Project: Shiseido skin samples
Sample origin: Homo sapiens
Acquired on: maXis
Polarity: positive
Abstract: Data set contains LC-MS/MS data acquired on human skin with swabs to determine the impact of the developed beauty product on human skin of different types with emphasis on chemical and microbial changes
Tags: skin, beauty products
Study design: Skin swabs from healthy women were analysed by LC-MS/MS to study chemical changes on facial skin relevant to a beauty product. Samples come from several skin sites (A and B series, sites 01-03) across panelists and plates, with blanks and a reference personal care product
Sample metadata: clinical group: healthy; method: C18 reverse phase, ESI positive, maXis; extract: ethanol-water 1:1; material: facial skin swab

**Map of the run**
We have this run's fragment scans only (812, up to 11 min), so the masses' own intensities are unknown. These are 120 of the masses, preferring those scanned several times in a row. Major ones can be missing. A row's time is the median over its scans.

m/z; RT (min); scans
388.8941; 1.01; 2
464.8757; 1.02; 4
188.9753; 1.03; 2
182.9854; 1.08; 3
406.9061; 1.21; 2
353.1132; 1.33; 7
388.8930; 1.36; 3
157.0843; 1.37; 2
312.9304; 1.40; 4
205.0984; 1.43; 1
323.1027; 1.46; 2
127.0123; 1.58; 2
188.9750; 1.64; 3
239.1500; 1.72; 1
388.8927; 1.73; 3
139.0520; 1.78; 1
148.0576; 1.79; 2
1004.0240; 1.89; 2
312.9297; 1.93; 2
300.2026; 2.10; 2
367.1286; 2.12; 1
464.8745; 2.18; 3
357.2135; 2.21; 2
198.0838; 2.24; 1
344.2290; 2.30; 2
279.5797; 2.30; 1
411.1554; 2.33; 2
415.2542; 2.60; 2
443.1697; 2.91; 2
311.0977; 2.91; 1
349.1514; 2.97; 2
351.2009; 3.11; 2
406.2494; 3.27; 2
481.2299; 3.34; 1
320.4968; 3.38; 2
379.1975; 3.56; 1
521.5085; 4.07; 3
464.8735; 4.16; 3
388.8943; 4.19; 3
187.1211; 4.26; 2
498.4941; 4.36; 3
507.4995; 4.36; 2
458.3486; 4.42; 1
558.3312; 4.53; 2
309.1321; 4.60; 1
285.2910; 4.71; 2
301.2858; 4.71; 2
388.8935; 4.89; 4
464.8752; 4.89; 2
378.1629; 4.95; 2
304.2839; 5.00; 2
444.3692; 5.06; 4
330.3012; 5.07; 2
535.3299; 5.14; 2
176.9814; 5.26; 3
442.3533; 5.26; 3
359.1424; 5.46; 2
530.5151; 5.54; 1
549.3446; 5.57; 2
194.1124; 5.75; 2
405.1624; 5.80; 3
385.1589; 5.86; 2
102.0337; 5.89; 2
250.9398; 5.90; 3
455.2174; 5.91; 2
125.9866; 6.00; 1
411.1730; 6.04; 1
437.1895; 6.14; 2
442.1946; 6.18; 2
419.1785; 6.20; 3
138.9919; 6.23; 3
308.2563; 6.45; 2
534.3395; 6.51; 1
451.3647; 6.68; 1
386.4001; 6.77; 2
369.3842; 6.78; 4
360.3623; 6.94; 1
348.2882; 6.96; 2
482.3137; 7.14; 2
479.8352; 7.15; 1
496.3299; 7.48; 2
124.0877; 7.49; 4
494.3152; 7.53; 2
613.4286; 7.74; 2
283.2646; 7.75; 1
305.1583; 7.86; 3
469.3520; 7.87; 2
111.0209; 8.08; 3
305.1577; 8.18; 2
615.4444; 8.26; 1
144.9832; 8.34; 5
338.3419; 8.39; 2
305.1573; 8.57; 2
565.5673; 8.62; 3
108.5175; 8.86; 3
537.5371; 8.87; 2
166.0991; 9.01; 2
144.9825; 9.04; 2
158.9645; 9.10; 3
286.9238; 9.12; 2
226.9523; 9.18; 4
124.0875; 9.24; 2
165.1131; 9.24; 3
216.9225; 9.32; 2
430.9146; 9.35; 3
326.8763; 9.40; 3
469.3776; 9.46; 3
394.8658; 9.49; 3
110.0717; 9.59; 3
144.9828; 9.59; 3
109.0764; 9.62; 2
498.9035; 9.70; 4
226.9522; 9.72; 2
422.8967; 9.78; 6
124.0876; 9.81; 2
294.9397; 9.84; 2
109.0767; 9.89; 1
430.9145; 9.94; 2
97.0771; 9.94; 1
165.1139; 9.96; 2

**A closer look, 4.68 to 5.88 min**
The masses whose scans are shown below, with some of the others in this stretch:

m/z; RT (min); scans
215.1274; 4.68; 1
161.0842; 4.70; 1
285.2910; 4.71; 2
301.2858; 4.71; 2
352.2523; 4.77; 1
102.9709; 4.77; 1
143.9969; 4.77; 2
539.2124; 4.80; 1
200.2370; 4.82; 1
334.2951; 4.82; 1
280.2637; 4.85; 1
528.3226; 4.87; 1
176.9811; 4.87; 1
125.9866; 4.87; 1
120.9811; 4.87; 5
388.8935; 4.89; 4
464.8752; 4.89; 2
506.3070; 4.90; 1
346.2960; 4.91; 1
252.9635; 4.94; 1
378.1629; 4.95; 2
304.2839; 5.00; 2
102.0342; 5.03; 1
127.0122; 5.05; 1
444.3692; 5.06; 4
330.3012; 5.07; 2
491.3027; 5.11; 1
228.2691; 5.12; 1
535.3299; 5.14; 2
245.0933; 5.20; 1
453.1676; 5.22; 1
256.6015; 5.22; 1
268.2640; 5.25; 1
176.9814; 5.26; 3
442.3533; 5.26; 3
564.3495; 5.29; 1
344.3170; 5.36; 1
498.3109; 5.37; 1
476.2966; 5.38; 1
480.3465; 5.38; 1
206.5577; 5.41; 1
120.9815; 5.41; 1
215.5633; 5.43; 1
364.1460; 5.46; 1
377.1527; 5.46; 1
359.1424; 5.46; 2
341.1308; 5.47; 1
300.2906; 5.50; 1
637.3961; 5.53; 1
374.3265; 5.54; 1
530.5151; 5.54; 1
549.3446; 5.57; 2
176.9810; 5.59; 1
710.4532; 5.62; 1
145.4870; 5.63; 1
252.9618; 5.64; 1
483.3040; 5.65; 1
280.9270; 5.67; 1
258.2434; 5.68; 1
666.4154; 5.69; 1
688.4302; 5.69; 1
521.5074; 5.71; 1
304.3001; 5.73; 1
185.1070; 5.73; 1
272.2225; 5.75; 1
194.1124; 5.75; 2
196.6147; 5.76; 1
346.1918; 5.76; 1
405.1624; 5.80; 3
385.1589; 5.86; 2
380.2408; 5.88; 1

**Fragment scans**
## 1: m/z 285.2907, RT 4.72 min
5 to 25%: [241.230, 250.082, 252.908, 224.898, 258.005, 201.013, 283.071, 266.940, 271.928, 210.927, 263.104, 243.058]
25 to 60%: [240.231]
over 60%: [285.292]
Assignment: Tentative composition C17H37N2O+. This scan alone may not settle the call.

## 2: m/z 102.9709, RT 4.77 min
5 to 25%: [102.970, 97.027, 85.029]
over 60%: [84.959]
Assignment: Likely inorganic or metal-containing ion.

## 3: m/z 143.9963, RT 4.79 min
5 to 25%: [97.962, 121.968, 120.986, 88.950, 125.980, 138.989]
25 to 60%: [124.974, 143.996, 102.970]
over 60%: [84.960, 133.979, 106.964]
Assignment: Likely inorganic or metal-containing ion.

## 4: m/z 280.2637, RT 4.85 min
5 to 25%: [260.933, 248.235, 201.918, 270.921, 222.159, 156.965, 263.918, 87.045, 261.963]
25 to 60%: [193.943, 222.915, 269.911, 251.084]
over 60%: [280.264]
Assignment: Tentative composition C18H34NO+. This scan alone may not settle the call. Much of the strong signal is not assigned to this ion.

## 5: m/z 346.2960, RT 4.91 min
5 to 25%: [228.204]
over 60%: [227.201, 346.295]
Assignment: The ion is C19H40NO4+.
Peak assignments:
  227.201 = C14H27O2+
  346.295 = C19H40NO4+ (precursor)

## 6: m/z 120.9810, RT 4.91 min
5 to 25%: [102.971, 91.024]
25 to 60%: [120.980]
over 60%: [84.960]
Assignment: Likely inorganic or metal-containing ion. This scan alone may not settle the call.

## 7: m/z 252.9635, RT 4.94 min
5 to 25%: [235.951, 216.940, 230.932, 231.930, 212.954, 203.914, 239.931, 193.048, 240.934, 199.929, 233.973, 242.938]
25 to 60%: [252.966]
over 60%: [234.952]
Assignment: Likely inorganic or metal-containing ion. This scan alone may not settle the call.

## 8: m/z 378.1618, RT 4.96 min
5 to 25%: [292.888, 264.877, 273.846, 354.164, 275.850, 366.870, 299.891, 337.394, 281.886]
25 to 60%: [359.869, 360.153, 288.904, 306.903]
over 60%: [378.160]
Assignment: Tentative composition C21H26ClFNO2+. This scan alone may not settle the call. Much of the strong signal is not assigned to this ion.

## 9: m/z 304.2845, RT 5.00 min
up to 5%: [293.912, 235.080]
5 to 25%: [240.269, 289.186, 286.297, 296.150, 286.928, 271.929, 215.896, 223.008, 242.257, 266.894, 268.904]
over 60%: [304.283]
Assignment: Tentative composition C17H38NO3+. This scan alone may not settle the call.

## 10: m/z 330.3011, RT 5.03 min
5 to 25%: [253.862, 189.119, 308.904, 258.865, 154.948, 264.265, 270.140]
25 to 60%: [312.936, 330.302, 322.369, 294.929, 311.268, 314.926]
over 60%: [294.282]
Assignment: Tentative composition C19H40NO3+. Much of the strong signal is not assigned to this ion.

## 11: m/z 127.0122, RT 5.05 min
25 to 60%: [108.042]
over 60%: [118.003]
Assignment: Likely inorganic or metal-containing ion. This scan alone may not settle the call.

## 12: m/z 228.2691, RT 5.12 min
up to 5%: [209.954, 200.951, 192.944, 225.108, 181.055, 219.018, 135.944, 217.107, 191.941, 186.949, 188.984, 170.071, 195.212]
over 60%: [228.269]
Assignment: Tentative composition C15H34N+. This scan alone may not settle the call.

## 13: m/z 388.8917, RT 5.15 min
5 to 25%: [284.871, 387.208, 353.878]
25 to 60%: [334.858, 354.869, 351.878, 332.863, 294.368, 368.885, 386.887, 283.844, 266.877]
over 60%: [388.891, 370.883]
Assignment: Mass differences fit H2O to 370.883, HF to 368.885, 3 H2O to 334.858.

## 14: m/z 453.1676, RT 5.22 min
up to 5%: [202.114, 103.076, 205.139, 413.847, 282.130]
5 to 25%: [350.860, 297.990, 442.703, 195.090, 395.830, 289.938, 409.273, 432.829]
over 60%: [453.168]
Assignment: Tentative composition C24H30KO6+. Another ion of the same compound would help confirm this.

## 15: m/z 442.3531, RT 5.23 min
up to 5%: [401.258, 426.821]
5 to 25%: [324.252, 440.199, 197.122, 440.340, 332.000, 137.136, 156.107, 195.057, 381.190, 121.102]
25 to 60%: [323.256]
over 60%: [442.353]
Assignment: Tentative composition C25H48NO5+.
Peak assignments:
  121.102 = C9H13+
  323.256 = C20H35O3+
  324.252 = C19H34NO3+
  442.353 = C25H48NO5+ (precursor)

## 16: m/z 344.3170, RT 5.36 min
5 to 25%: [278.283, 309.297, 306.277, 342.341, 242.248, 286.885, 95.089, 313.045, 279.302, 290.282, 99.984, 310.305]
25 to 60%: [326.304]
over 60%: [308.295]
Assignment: The ion is C20H42NO3+.
Peak assignments:
  242.248 = C15H32NO+
  278.283 = C19H36N+
  290.282 = C20H36N+
  308.295 = C20H38NO+
  326.304 = C20H40NO2+

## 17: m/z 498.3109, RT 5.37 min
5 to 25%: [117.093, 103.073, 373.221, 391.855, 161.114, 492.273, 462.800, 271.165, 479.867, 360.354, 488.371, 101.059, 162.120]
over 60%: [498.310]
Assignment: Unknown.

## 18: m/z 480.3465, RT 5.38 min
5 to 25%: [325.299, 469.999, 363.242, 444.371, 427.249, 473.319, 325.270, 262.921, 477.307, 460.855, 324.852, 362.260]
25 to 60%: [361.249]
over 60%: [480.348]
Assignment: Mass differences fit HCl to 444.371.

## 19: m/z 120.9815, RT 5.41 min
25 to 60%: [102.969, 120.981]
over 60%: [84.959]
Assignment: Likely inorganic or metal-containing ion. This scan alone may not settle the call.

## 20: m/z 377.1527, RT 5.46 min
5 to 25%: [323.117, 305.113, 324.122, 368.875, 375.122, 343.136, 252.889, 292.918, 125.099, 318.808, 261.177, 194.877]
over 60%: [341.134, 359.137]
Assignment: Tentative composition C22H21N2O4+. This scan alone may not settle the call.

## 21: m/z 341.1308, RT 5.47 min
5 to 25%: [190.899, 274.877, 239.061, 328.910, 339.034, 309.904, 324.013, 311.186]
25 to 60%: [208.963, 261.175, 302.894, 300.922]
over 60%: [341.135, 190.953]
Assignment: Mass differences fit SO3 to 261.175.

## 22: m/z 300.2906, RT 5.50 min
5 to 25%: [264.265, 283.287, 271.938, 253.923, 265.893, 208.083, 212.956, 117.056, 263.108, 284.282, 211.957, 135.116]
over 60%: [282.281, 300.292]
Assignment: Likely formula C18H37NO2 ([M+H]+, ion C18H38NO2+).
Peak assignments:
  135.116 = C10H15+
  282.281 = C18H36NO+
  300.292 = C18H38NO2+ (precursor)

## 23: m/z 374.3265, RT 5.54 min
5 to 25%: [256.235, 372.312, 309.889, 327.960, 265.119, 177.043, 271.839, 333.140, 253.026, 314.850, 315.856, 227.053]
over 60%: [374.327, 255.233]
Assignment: Tentative composition C21H44NO4+. This scan alone may not settle the call.
Peak assignments:
  255.233 = C16H31O2+
  374.327 = C21H44NO4+ (precursor)

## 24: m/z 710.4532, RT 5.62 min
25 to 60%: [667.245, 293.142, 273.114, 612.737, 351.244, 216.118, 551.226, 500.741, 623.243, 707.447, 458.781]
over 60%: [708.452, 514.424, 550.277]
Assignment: Tentative composition C31H68NO16+. This scan alone may not settle the call.

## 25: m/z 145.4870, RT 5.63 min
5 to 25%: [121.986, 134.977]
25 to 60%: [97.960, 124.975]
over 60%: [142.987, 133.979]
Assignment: Likely inorganic or metal-containing ion. This scan alone may not settle the call.

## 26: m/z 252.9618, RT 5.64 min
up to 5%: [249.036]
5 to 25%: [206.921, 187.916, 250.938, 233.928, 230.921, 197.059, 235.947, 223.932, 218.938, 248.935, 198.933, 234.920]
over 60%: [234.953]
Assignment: Likely inorganic or metal-containing ion. This scan alone may not settle the call.

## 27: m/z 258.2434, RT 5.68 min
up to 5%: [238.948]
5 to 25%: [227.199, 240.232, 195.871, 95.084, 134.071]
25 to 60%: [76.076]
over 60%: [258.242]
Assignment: Likely formula C15H31NO2 ([M+H]+, ion C15H32NO2+).
Peak assignments:
  76.076 = C3H10NO+
  95.084 = C7H11+
  227.199 = C14H27O2+
  240.232 = C15H30NO+
  258.242 = C15H32NO2+ (precursor)
Structure candidates for C15H31NO2 [M+H]+, most likely first:
  0.18 Lauric isopropanolamide, CCCCCCCCCCCC(=O)NCC(C)O
  0.82 not listed

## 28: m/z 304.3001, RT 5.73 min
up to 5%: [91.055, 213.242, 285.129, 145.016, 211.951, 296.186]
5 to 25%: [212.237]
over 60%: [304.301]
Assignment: [M]+ of C21H38N: Benzododecinium, CCCCCCCCCCCC[N+](C)(C)Cc1ccccc1, or an isomer much like it. Likely class: Benzene and substituted derivatives.
Peak assignments:
  91.055 = C7H7+
  212.237 = C14H30N+
  304.301 = C21H38N+ (precursor)

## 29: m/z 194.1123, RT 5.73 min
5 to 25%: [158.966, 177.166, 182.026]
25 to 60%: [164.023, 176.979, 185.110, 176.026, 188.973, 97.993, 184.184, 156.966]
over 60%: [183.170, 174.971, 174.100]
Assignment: Likely inorganic or metal-containing ion. This scan alone may not settle the call.

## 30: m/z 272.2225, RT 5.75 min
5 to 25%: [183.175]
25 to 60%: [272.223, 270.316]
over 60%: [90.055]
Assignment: [M+H]+ of C15H29NO3; a weak lead is N-Dodecanoyl-N-methylglycine, CCCCCCCCCCCC(=O)N(C)CC(=O)O or something close to it. Likely class: Carboxylic acids and derivatives.
Peak assignments:
  90.055 = C3H8NO2+
  183.175 = C12H23O+
  272.223 = C15H30NO3+ (precursor)

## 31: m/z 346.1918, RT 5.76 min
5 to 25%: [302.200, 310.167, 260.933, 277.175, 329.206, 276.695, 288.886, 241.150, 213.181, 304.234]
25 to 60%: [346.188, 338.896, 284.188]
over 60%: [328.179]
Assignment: Mass differences fit H2O to 328.179, CO2 to 302.200.

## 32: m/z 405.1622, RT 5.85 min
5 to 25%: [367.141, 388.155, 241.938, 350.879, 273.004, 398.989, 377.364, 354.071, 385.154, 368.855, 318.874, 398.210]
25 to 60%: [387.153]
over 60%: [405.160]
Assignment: Mass differences fit H2O to 387.153, HF to 385.154.

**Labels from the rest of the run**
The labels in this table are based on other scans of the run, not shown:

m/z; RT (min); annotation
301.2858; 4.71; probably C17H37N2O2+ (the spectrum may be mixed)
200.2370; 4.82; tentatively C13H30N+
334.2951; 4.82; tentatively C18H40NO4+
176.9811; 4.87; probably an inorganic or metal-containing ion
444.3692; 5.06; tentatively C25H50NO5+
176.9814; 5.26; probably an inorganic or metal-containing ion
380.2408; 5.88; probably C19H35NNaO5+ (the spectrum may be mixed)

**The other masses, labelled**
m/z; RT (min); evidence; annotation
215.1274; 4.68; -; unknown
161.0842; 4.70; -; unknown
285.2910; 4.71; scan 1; tentatively C17H37N2O+
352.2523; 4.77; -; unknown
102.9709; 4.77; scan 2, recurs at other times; probably an inorganic or metal-containing ion (perhaps background, or a peak's tail)
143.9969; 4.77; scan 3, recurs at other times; probably an inorganic or metal-containing ion (perhaps background, or a peak's tail)
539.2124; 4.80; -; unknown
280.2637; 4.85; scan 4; tentatively C18H34NO+ (the spectrum may be mixed)
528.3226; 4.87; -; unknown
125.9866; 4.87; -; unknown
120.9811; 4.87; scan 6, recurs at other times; probably an inorganic or metal-containing ion (perhaps background, or a peak's tail)
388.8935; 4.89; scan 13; unknown
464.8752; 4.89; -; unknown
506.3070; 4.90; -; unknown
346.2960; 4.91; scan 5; C19H40NO4+
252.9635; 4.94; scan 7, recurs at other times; probably an inorganic or metal-containing ion (perhaps background, or a peak's tail)
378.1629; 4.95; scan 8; tentatively C21H26ClFNO2+ (the spectrum may be mixed)
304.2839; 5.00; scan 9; tentatively C17H38NO3+
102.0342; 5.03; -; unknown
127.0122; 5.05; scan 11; probably an inorganic or metal-containing ion
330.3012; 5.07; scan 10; tentatively C19H40NO3+ (the spectrum may be mixed)
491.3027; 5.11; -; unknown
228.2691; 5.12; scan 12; tentatively C15H34N+
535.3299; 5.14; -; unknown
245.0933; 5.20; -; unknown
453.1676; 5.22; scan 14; tentatively C24H30KO6+
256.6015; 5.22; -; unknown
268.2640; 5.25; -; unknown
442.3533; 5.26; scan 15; tentatively C25H48NO5+
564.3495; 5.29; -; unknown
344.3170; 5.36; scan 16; C20H42NO3+
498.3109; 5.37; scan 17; unknown
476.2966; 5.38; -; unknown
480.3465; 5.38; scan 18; unknown
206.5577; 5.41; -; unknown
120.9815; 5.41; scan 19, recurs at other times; probably an inorganic or metal-containing ion (perhaps background, or a peak's tail)
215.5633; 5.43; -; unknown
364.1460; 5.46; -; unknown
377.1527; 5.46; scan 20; tentatively C22H21N2O4+
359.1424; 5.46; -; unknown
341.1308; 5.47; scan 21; unknown
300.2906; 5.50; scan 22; probably C18H37NO2 [M+H]+
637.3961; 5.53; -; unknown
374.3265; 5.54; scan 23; tentatively C21H44NO4+
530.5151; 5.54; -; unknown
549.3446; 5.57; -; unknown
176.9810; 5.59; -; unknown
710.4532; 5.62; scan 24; tentatively C31H68NO16+
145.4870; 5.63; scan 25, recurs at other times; probably an inorganic or metal-containing ion (perhaps background, or a peak's tail)
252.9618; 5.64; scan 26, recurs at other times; probably an inorganic or metal-containing ion (perhaps background, or a peak's tail)
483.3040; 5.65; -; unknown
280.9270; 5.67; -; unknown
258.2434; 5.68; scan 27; probably C15H31NO2 [M+H]+
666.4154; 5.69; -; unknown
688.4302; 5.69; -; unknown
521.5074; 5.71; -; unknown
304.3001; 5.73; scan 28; Benzododecinium or an isomer, C21H38N [M]+, usually a lab contaminant
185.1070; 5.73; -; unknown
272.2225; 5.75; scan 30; tentatively N-Dodecanoyl-N-methylglycine or an isomer, C15H29NO3 [M+H]+, usually a lab contaminant
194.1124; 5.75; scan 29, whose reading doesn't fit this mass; unknown
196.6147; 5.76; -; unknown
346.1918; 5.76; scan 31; unknown
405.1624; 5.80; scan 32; unknown
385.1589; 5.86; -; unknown